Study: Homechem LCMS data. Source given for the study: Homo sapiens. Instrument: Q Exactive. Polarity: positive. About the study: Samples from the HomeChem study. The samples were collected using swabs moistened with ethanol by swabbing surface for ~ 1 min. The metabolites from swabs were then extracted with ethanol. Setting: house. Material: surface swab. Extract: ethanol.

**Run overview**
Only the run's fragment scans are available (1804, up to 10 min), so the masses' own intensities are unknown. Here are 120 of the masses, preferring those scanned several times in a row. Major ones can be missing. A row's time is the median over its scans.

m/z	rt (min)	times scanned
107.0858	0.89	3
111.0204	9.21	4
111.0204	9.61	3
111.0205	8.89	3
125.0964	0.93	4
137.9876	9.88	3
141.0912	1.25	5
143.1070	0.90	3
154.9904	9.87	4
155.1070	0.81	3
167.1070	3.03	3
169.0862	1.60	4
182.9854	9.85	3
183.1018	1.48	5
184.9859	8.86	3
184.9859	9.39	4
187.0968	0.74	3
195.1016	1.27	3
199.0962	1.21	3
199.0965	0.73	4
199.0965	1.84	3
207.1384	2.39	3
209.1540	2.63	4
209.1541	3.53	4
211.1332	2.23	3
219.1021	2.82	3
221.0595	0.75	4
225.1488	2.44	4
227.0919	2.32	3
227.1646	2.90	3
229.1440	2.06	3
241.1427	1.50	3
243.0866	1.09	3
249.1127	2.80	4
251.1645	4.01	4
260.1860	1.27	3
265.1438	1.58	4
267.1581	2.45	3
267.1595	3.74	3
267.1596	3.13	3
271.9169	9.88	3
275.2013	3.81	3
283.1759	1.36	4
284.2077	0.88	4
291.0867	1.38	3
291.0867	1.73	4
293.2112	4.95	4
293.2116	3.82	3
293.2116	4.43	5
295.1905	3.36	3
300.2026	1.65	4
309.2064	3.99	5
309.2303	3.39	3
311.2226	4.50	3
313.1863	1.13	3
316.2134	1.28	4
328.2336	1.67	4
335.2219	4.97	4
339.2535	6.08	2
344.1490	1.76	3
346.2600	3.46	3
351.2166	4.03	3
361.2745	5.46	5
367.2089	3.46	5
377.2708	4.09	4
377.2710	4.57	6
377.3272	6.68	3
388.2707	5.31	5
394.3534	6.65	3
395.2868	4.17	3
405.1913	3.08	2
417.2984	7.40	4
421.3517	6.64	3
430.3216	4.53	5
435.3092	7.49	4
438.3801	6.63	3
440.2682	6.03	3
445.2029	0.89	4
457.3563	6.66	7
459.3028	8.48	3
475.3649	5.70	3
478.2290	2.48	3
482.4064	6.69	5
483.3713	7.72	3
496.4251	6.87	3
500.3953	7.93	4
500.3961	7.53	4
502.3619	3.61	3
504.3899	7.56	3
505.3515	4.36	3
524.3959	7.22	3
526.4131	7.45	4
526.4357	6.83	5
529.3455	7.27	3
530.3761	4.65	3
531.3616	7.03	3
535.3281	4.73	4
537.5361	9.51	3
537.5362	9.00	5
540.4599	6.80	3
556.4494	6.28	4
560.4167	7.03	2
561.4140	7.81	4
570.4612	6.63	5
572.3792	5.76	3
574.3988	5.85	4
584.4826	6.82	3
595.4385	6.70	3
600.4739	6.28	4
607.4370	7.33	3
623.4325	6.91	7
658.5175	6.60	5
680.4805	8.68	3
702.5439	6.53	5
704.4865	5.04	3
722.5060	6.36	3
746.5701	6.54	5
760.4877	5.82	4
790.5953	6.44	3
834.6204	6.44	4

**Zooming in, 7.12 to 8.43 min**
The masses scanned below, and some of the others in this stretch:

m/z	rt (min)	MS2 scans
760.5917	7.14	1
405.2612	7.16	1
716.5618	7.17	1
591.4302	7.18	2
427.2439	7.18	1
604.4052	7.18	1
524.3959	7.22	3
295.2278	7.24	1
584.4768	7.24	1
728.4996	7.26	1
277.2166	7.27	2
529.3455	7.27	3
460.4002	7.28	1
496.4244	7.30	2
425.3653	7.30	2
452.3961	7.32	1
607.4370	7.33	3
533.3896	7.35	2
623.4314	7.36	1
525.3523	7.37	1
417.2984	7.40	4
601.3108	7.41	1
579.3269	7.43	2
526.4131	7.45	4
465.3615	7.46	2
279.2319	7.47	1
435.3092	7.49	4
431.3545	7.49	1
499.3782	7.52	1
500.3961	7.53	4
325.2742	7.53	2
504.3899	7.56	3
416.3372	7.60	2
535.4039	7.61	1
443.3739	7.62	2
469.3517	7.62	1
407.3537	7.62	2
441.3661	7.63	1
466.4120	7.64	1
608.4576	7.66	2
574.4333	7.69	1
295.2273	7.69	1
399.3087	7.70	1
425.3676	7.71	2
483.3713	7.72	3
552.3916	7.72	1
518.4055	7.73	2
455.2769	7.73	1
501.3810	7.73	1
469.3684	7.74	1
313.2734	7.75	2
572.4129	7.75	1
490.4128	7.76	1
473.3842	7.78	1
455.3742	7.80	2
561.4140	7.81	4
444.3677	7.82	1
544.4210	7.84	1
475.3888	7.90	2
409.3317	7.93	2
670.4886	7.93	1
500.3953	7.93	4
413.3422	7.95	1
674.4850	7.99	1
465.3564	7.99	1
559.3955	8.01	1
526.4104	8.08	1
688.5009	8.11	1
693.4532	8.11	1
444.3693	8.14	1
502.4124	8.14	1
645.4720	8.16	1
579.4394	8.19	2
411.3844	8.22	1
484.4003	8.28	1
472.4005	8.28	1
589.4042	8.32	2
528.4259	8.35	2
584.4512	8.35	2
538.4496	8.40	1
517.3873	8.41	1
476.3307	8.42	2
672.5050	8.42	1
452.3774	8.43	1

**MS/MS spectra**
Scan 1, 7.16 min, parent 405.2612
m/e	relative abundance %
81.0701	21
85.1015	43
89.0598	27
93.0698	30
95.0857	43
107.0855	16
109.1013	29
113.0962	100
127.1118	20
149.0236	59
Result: Ion formula probably C22H38NaO5+. Another ion of the same compound would help confirm this.
Peak formulas, by exact mass:
- m/z 81.0701 C6H9+
- m/z 85.1015 C6H13+
- m/z 93.0698 C7H9+
- m/z 95.0857 C7H11+
- m/z 107.0855 C8H11+
- m/z 109.1013 C8H13+
- m/z 113.0962 C7H13O+
- m/z 127.1118 C8H15O+
- m/z 149.0236 C8H5O3+

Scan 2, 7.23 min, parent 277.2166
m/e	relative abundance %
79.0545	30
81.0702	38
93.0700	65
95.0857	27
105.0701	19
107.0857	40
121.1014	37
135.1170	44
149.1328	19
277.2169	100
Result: Ion formula C18H29O2+; adduct and structure open.
Peak formulas, by exact mass:
- m/z 79.0545 C6H7+
- m/z 81.0702 C6H9+
- m/z 93.0700 C7H9+
- m/z 95.0857 C7H11+
- m/z 105.0701 C8H9+
- m/z 107.0857 C8H11+
- m/z 135.1170 C10H15+
- m/z 149.1328 C11H17+
- m/z 277.2169 C18H29O2+ (precursor)

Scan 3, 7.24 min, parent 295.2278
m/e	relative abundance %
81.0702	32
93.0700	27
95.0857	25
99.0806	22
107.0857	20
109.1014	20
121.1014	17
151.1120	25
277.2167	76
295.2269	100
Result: Ion formula C18H31O3+; adduct and structure open.
Peak formulas, by exact mass:
- m/z 81.0702 C6H9+
- m/z 93.0700 C7H9+
- m/z 95.0857 C7H11+
- m/z 99.0806 C6H11O+
- m/z 107.0857 C8H11+
- m/z 109.1014 C8H13+
- m/z 151.1120 C10H15O+
- m/z 277.2167 C18H29O2+ (loss of H2O)
- m/z 295.2269 C18H31O3+ (precursor)

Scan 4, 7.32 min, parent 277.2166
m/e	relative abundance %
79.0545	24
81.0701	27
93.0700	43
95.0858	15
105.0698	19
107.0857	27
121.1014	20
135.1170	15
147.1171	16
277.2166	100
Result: Ion formula C18H29O2+; adduct and structure open.
Peak formulas, by exact mass:
- m/z 79.0545 C6H7+
- m/z 81.0701 C6H9+
- m/z 93.0700 C7H9+
- m/z 95.0858 C7H11+
- m/z 105.0698 C8H9+
- m/z 107.0857 C8H11+
- m/z 135.1170 C10H15+
- m/z 147.1171 C11H15+
- m/z 277.2166 C18H29O2+ (precursor)

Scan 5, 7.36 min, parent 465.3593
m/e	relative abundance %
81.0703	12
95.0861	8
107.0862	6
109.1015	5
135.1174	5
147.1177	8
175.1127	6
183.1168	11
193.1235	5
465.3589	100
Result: Ion formula probably C28H49O5+.
Peak formulas, by exact mass:
- m/z 81.0703 C6H9+
- m/z 95.0861 C7H11+
- m/z 107.0862 C8H11+
- m/z 109.1015 C8H13+
- m/z 135.1174 C10H15+
- m/z 147.1177 C11H15+
- m/z 175.1127 C12H15O+
- m/z 183.1168 C14H15+
- m/z 193.1235 C12H17O2+
- m/z 465.3589 C28H49O5+ (precursor)

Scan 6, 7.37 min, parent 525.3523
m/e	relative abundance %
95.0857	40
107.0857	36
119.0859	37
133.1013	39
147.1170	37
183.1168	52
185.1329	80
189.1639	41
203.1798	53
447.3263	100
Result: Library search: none. Tentative formulas, best first: C32H49N2O2S+ 0.10. Small ions: 147.1170 C11H15+, 133.1013 C10H13+, 119.0859 C9H11+, 107.0857 C8H11+, 95.0857 C7H11+.

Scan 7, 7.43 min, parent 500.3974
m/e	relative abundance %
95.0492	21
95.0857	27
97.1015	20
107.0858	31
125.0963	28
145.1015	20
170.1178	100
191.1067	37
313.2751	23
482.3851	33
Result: Likely formula C28H53NO6 ([M+H]+, ion C28H54NO6+).
Peak formulas, by exact mass:
- m/z 95.0492 C6H7O+
- m/z 95.0857 C7H11+
- m/z 97.1015 C7H13+
- m/z 107.0858 C8H11+
- m/z 145.1015 C11H13+
- m/z 170.1178 C9H16NO2+
- m/z 191.1067 C12H15O2+
- m/z 313.2751 C19H37O3+
- m/z 482.3851 C28H52NO5+ (loss of H2O)

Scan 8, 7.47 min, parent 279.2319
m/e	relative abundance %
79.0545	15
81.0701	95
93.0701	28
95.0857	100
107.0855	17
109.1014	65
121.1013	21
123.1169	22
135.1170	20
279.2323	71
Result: Ion formula C18H31O2+; adduct and structure open. Likely class: Fatty Acyls.
Peak formulas, by exact mass:
- m/z 79.0545 C6H7+
- m/z 81.0701 C6H9+
- m/z 93.0701 C7H9+
- m/z 95.0857 C7H11+
- m/z 107.0855 C8H11+
- m/z 109.1014 C8H13+
- m/z 123.1169 C9H15+
- m/z 135.1170 C10H15+
- m/z 279.2323 C18H31O2+ (precursor)

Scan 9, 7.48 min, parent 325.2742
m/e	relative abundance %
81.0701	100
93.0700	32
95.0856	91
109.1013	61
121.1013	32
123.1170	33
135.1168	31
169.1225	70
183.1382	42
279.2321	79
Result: Ion formula C20H37O3+; adduct and structure open.
Peak formulas, by exact mass:
- m/z 81.0701 C6H9+
- m/z 93.0700 C7H9+
- m/z 95.0856 C7H11+
- m/z 109.1013 C8H13+
- m/z 123.1170 C9H15+
- m/z 135.1168 C10H15+
- m/z 169.1225 C10H17O2+
- m/z 183.1382 C11H19O2+
- m/z 279.2321 C18H31O2+ (loss of C2H6O)

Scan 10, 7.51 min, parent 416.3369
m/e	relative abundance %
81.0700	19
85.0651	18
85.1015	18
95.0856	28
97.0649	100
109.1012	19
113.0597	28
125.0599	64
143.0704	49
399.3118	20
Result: Likely formula C23H42O5 ([M+NH4]+, ion C23H46NO5+). Likely class: Fatty Acyls.
Peak formulas, by exact mass:
- m/z 81.0700 C6H9+
- m/z 85.0651 C5H9O+
- m/z 85.1015 C6H13+
- m/z 95.0856 C7H11+
- m/z 97.0649 C6H9O+
- m/z 109.1012 C8H13+
- m/z 113.0597 C6H9O2+
- m/z 125.0599 C7H9O2+
- m/z 143.0704 C7H11O3+
- m/z 399.3118 C23H43O5+ (loss of NH3)

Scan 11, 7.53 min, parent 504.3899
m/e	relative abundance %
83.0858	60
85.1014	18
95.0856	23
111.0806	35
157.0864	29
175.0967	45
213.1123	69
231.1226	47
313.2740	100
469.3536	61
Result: Likely formula C27H50O7 ([M+NH4]+, ion C27H54NO7+).
Peak formulas, by exact mass:
- m/z 83.0858 C6H11+
- m/z 85.1014 C6H13+
- m/z 95.0856 C7H11+
- m/z 111.0806 C7H11O+
- m/z 157.0864 C8H13O3+
- m/z 175.0967 C8H15O4+
- m/z 213.1123 C11H17O4+
- m/z 231.1226 C11H19O5+
- m/z 313.2740 C19H37O3+
- m/z 469.3536 C27H49O6+ (loss of H2O + NH3)

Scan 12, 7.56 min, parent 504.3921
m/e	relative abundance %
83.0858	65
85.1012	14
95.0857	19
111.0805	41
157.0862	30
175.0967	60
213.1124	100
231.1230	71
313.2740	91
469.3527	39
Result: Likely formula C27H50O7 ([M+NH4]+, ion C27H54NO7+).
Peak formulas, by exact mass:
- m/z 83.0858 C6H11+
- m/z 85.1012 C6H13+
- m/z 95.0857 C7H11+
- m/z 111.0805 C7H11O+
- m/z 157.0862 C8H13O3+
- m/z 175.0967 C8H15O4+
- m/z 213.1124 C11H17O4+
- m/z 231.1230 C11H19O5+
- m/z 313.2740 C19H37O3+
- m/z 469.3527 C27H49O6+ (loss of H2O + NH3)

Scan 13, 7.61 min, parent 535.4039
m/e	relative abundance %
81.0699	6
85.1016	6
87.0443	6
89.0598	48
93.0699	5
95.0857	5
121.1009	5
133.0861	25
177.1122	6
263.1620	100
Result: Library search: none. No confident formula. Small ions: 133.0861 C6H13O3+, 89.0598 C4H9O2+, 87.0443 C4H7O2+, 85.1016 C6H13+, 81.0699 C6H9+. Possible markers: 133.0861 (polyethylene glycol unit), 89.0598 (polyethylene glycol unit).

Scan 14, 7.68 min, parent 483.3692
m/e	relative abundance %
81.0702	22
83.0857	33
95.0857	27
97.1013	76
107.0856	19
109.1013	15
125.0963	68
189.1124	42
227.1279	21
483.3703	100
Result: Ion formula probably C28H51O6+. Another ion of the same compound would help confirm this.
Peak formulas, by exact mass:
- m/z 81.0702 C6H9+
- m/z 83.0857 C6H11+
- m/z 95.0857 C7H11+
- m/z 97.1013 C7H13+
- m/z 107.0856 C8H11+
- m/z 109.1013 C8H13+
- m/z 189.1124 C9H17O4+
- m/z 227.1279 C12H19O4+
- m/z 483.3703 C28H51O6+ (precursor)

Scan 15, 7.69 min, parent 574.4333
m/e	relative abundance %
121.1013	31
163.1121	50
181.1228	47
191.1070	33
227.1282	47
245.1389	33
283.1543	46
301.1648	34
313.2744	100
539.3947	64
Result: Ion formula probably C31H60NO8+.
Peak formulas, by exact mass:
- m/z 163.1121 C11H15O+
- m/z 181.1228 C11H17O2+
- m/z 191.1070 C12H15O2+
- m/z 227.1282 C12H19O4+
- m/z 245.1389 C12H21O5+
- m/z 283.1543 C15H23O5+
- m/z 301.1648 C15H25O6+
- m/z 313.2744 C19H37O3+
- m/z 539.3947 C31H55O7+ (loss of H2O + NH3)

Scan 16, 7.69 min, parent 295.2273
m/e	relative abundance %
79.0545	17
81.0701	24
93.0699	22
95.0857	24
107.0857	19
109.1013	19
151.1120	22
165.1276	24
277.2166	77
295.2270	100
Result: Ion formula C18H31O3+; adduct and structure open.
Peak formulas, by exact mass:
- m/z 79.0545 C6H7+
- m/z 81.0701 C6H9+
- m/z 93.0699 C7H9+
- m/z 95.0857 C7H11+
- m/z 107.0857 C8H11+
- m/z 109.1013 C8H13+
- m/z 151.1120 C10H15O+
- m/z 165.1276 C11H17O+
- m/z 277.2166 C18H29O2+ (loss of H2O)
- m/z 295.2270 C18H31O3+ (precursor)

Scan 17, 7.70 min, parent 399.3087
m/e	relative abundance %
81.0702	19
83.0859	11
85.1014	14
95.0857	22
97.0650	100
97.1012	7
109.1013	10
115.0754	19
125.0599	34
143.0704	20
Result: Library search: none. Tentative formulas, best first: C21H44NaO5+ 0.08. Small ions: 143.0704 C7H11O3+, 125.0599 C7H9O2+, 115.0754 C6H11O2+, 109.1013 C8H13+, 97.1012 C7H13+, 97.0650 C6H9O+, 95.0857 C7H11+, 85.1014 C6H13+, 83.0859 C6H11+, 81.0702 C6H9+.

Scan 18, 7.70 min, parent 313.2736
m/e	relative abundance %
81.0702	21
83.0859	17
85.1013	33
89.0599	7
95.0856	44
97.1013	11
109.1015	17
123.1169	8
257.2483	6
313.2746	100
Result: Probably MG 16:0, C19H38O4, as [M+H-H2O]+.
Peak formulas, by exact mass:
- m/z 81.0702 C6H9+
- m/z 83.0859 C6H11+
- m/z 85.1013 C6H13+
- m/z 95.0856 C7H11+
- m/z 97.1013 C7H13+
- m/z 109.1015 C8H13+
- m/z 123.1169 C9H15+
- m/z 257.2483 C16H33O2+ (loss of C3H4O)
- m/z 313.2746 C19H37O3+ (precursor)

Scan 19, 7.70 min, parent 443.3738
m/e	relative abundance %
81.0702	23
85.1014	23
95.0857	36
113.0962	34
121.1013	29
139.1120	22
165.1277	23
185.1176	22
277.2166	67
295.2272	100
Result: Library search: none. Tentative formulas, best first: C26H51O5+ 0.51. If right, neutral C26H50O5, [M+H]+. If C26H51O5+: fragments: 185.1176 C10H17O3+, 165.1277 C11H17O+, 139.1120 C9H15O+, 113.0962 C7H13O+, 95.0857 C7H11+, 85.1014 C6H13+, 81.0702 C6H9+.

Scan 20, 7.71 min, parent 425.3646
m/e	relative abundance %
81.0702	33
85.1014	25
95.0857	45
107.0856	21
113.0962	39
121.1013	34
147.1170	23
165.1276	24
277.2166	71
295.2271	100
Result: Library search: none. Tentative formulas, best first: C26H49O4+ 0.37. Small ions: 165.1276 C11H17O+, 147.1170 C11H15+, 113.0962 C7H13O+, 107.0856 C8H11+, 95.0857 C7H11+, 85.1014 C6H13+, 81.0702 C6H9+.

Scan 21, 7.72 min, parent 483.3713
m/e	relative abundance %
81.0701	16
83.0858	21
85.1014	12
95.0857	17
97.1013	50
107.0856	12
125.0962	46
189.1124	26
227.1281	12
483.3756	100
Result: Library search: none. No confident formula. Small ions: 107.0856 C8H11+, 97.1013 C7H13+, 95.0857 C7H11+, 85.1014 C6H13+, 83.0858 C6H11+, 81.0701 C6H9+.

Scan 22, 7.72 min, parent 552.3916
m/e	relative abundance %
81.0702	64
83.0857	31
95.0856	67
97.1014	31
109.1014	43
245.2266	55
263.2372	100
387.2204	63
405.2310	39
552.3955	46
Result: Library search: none. Tentative formulas, best first: C31H54NO7+ 0.46. Small ions: 109.1014 C8H13+, 97.1014 C7H13+, 95.0856 C7H11+, 83.0857 C6H11+, 81.0702 C6H9+.

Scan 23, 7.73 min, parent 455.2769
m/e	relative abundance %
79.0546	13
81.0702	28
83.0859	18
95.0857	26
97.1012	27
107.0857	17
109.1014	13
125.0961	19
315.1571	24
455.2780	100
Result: Ion formula probably C26H40NaO5+. Another ion of the same compound would help confirm this.
Peak formulas, by exact mass:
- m/z 79.0546 C6H7+
- m/z 81.0702 C6H9+
- m/z 83.0859 C6H11+
- m/z 95.0857 C7H11+
- m/z 97.1012 C7H13+
- m/z 107.0857 C8H11+
- m/z 109.1014 C8H13+
- m/z 315.1571 C17H24NaO4+
- m/z 455.2780 C26H40NaO5+ (precursor)

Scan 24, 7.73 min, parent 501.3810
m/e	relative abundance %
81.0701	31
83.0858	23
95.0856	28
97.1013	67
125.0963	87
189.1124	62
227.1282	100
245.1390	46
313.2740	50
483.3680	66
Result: Ion formula probably C28H53O7+.
Peak formulas, by exact mass:
- m/z 81.0701 C6H9+
- m/z 83.0858 C6H11+
- m/z 95.0856 C7H11+
- m/z 97.1013 C7H13+
- m/z 189.1124 C9H17O4+
- m/z 227.1282 C12H19O4+
- m/z 245.1390 C12H21O5+
- m/z 313.2740 C19H37O3+
- m/z 483.3680 C28H51O6+ (loss of H2O)

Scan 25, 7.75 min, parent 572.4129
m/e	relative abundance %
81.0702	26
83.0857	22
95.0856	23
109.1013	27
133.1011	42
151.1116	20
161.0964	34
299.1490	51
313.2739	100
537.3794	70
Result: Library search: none. No confident formula. Small ions: 133.1011 C10H13+, 109.1013 C8H13+, 95.0856 C7H11+, 83.0857 C6H11+, 81.0702 C6H9+.

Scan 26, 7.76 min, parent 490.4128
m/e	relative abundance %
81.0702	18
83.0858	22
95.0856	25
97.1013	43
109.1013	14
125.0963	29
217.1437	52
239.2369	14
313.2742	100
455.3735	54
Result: Ion formula probably C27H56NO6+.
Peak formulas, by exact mass:
- m/z 81.0702 C6H9+
- m/z 83.0858 C6H11+
- m/z 95.0856 C7H11+
- m/z 97.1013 C7H13+
- m/z 109.1013 C8H13+
- m/z 217.1437 C11H21O4+
- m/z 239.2369 C16H31O+
- m/z 313.2742 C19H37O3+
- m/z 455.3735 C27H51O5+ (loss of H2O + NH3)

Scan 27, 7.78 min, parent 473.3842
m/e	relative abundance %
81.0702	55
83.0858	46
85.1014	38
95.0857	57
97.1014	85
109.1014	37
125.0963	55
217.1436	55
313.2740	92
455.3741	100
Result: Ion formula probably C27H53O6+.
Peak formulas, by exact mass:
- m/z 81.0702 C6H9+
- m/z 83.0858 C6H11+
- m/z 85.1014 C6H13+
- m/z 95.0857 C7H11+
- m/z 97.1014 C7H13+
- m/z 109.1014 C8H13+
- m/z 217.1436 C11H21O4+
- m/z 313.2740 C19H37O3+
- m/z 455.3741 C27H51O5+ (loss of H2O)

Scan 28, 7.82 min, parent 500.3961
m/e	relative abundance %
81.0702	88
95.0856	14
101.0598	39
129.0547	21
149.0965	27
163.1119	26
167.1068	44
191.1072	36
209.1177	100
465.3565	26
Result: Likely formula C28H50O6 ([M+NH4]+, ion C28H54NO6+).
Peak formulas, by exact mass:
- m/z 81.0702 C6H9+
- m/z 95.0856 C7H11+
- m/z 101.0598 C5H9O2+
- m/z 129.0547 C6H9O3+
- m/z 149.0965 C10H13O+
- m/z 163.1119 C11H15O+
- m/z 167.1068 C10H15O2+
- m/z 191.1072 C12H15O2+
- m/z 209.1177 C12H17O3+
- m/z 465.3565 C28H49O5+ (loss of H2O + NH3)

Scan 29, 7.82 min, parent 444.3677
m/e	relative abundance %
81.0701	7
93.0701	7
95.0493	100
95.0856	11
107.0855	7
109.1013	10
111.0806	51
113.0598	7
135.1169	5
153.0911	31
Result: Ion formula probably C23H51NNaO5+. Another ion of the same compound would help confirm this.
Peak formulas, by exact mass:
- m/z 81.0701 C6H9+
- m/z 93.0701 C7H9+
- m/z 95.0493 C6H7O+
- m/z 95.0856 C7H11+
- m/z 107.0855 C8H11+
- m/z 109.1013 C8H13+
- m/z 111.0806 C7H11O+
- m/z 113.0598 C6H9O2+
- m/z 135.1169 C10H15+
- m/z 153.0911 C9H13O2+

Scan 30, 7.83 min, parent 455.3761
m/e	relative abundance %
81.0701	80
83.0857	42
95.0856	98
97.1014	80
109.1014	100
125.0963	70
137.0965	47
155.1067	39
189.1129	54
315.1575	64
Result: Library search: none. No confident formula. Small ions: 155.1067 C9H15O2+, 137.0965 C9H13O+, 109.1014 C8H13+, 97.1014 C7H13+, 95.0856 C7H11+, 83.0857 C6H11+, 81.0701 C6H9+.

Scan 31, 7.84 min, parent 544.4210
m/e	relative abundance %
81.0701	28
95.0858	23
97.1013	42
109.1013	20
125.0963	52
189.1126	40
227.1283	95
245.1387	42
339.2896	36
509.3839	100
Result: Ion formula probably C30H58NO7+.
Peak formulas, by exact mass:
- m/z 81.0701 C6H9+
- m/z 95.0858 C7H11+
- m/z 97.1013 C7H13+
- m/z 109.1013 C8H13+
- m/z 189.1126 C9H17O4+
- m/z 227.1283 C12H19O4+
- m/z 245.1387 C12H21O5+
- m/z 339.2896 C21H39O3+
- m/z 509.3839 C30H53O6+ (loss of H2O + NH3)

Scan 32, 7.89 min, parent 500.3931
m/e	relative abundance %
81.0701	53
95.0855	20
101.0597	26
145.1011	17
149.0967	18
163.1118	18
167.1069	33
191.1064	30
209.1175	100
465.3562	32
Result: Likely formula C28H50O6 ([M+NH4]+, ion C28H54NO6+).
Peak formulas, by exact mass:
- m/z 81.0701 C6H9+
- m/z 95.0855 C7H11+
- m/z 101.0597 C5H9O2+
- m/z 145.1011 C11H13+
- m/z 149.0967 C10H13O+
- m/z 163.1118 C11H15O+
- m/z 167.1069 C10H15O2+
- m/z 191.1064 C12H15O2+
- m/z 209.1175 C12H17O3+

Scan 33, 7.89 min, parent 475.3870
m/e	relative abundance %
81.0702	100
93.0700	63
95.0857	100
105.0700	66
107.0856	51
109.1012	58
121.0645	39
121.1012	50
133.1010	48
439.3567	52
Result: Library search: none. No confident formula. Small ions: 133.1010 C10H13+, 109.1012 C8H13+, 107.0856 C8H11+, 105.0700 C8H9+, 95.0857 C7H11+, 93.0700 C7H9+, 81.0702 C6H9+.

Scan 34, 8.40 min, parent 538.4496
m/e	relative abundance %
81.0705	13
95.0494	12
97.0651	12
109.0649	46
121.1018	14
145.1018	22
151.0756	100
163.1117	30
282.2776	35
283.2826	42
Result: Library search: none. No confident formula. Small ions: 163.1117 C11H15O+, 145.1018 C11H13+, 109.0649 C7H9O+, 97.0651 C6H9O+, 95.0494 C6H7O+, 81.0705 C6H9+.

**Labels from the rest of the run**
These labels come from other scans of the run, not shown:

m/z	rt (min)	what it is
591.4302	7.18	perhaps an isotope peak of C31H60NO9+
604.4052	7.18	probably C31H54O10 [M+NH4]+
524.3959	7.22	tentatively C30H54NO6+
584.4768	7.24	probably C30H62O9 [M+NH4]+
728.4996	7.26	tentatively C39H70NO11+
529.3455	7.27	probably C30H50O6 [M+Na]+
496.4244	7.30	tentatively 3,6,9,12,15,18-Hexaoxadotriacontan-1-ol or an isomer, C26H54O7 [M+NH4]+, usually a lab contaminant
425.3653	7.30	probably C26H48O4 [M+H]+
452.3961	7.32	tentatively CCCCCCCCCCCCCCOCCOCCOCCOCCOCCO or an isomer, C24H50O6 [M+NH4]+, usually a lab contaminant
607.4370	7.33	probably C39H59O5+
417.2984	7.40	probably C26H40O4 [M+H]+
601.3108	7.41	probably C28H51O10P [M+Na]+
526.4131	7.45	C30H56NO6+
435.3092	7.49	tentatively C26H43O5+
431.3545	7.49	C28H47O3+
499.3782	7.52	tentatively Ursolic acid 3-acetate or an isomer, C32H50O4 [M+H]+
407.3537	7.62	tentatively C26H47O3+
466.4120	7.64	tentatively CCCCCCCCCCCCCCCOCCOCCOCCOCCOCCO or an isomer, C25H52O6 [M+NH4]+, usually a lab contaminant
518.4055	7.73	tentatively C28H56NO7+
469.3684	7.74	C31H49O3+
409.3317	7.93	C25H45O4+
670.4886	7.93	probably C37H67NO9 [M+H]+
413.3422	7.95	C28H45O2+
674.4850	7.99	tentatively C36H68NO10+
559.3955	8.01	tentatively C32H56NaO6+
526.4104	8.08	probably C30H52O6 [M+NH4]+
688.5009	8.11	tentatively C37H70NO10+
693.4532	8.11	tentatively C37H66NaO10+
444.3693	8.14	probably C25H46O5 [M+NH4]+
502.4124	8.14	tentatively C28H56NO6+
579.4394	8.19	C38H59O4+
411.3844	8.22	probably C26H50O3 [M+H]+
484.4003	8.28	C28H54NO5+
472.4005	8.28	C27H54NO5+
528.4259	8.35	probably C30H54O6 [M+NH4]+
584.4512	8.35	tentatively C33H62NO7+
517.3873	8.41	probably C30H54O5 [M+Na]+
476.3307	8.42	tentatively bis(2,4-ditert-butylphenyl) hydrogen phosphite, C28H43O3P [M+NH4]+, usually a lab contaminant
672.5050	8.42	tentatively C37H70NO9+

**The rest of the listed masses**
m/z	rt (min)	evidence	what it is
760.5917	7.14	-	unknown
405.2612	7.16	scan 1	tentatively C22H38NaO5+
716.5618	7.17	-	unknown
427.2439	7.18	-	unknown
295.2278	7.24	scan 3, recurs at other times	C18H31O3+ (perhaps background, or a peak's tail)
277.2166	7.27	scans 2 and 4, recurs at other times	C18H29O2+ (perhaps background, or a peak's tail)
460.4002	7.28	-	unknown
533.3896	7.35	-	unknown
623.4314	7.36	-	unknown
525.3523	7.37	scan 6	unknown
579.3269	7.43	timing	probably [M+H]+ of the molecule that gives 601.3108 (C28H51O10P)
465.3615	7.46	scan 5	tentatively C28H49O5+
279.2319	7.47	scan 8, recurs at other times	C18H31O2+ (perhaps background, or a peak's tail)
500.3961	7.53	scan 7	probably C28H53NO6 [M+H]+
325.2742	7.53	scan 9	C20H37O3+
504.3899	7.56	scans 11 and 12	probably C27H50O7 [M+NH4]+
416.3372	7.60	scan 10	probably C23H42O5 [M+NH4]+
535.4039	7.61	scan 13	unknown
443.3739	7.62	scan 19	unknown
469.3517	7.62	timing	probably [M+H-H2O]+ of the molecule that gives 504.3899 (C27H50O7)
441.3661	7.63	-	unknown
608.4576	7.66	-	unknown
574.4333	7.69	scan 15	tentatively C31H60NO8+
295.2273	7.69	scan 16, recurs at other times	C18H31O3+ (perhaps background, or a peak's tail)
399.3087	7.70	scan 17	unknown
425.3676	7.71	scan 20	unknown
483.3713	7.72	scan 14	tentatively C28H51O6+
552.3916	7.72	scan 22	unknown
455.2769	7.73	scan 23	tentatively C26H40NaO5+
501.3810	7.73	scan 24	tentatively C28H53O7+
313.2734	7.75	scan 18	likely MG 16:0, C19H38O4 [M+H-H2O]+
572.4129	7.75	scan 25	unknown
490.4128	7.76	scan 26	tentatively C27H56NO6+
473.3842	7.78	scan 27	tentatively C27H53O6+
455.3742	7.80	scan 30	unknown
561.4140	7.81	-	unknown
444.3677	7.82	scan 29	tentatively C23H51NNaO5+
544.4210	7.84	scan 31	tentatively C30H58NO7+
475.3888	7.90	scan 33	unknown
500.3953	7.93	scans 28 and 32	probably C28H50O6 [M+NH4]+
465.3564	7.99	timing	probably [M+H-H2O]+ of the molecule that gives 500.3953 (C28H50O6)
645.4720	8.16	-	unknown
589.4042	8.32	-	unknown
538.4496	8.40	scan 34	unknown
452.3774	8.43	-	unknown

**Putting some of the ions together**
- At 7.41 min, 2 masses probably come from one molecule, C28H51O10P: 601.3108 [M+Na]+ and 579.3269 [M+H]+.
- At 7.56 min, 2 masses probably come from one molecule, C27H50O7: 504.3899 [M+NH4]+ and 469.3517 [M+H-H2O]+.
- At 7.93 min, 2 masses probably come from one molecule, C28H50O6: 500.3953 [M+NH4]+ and 465.3564 [M+H-H2O]+.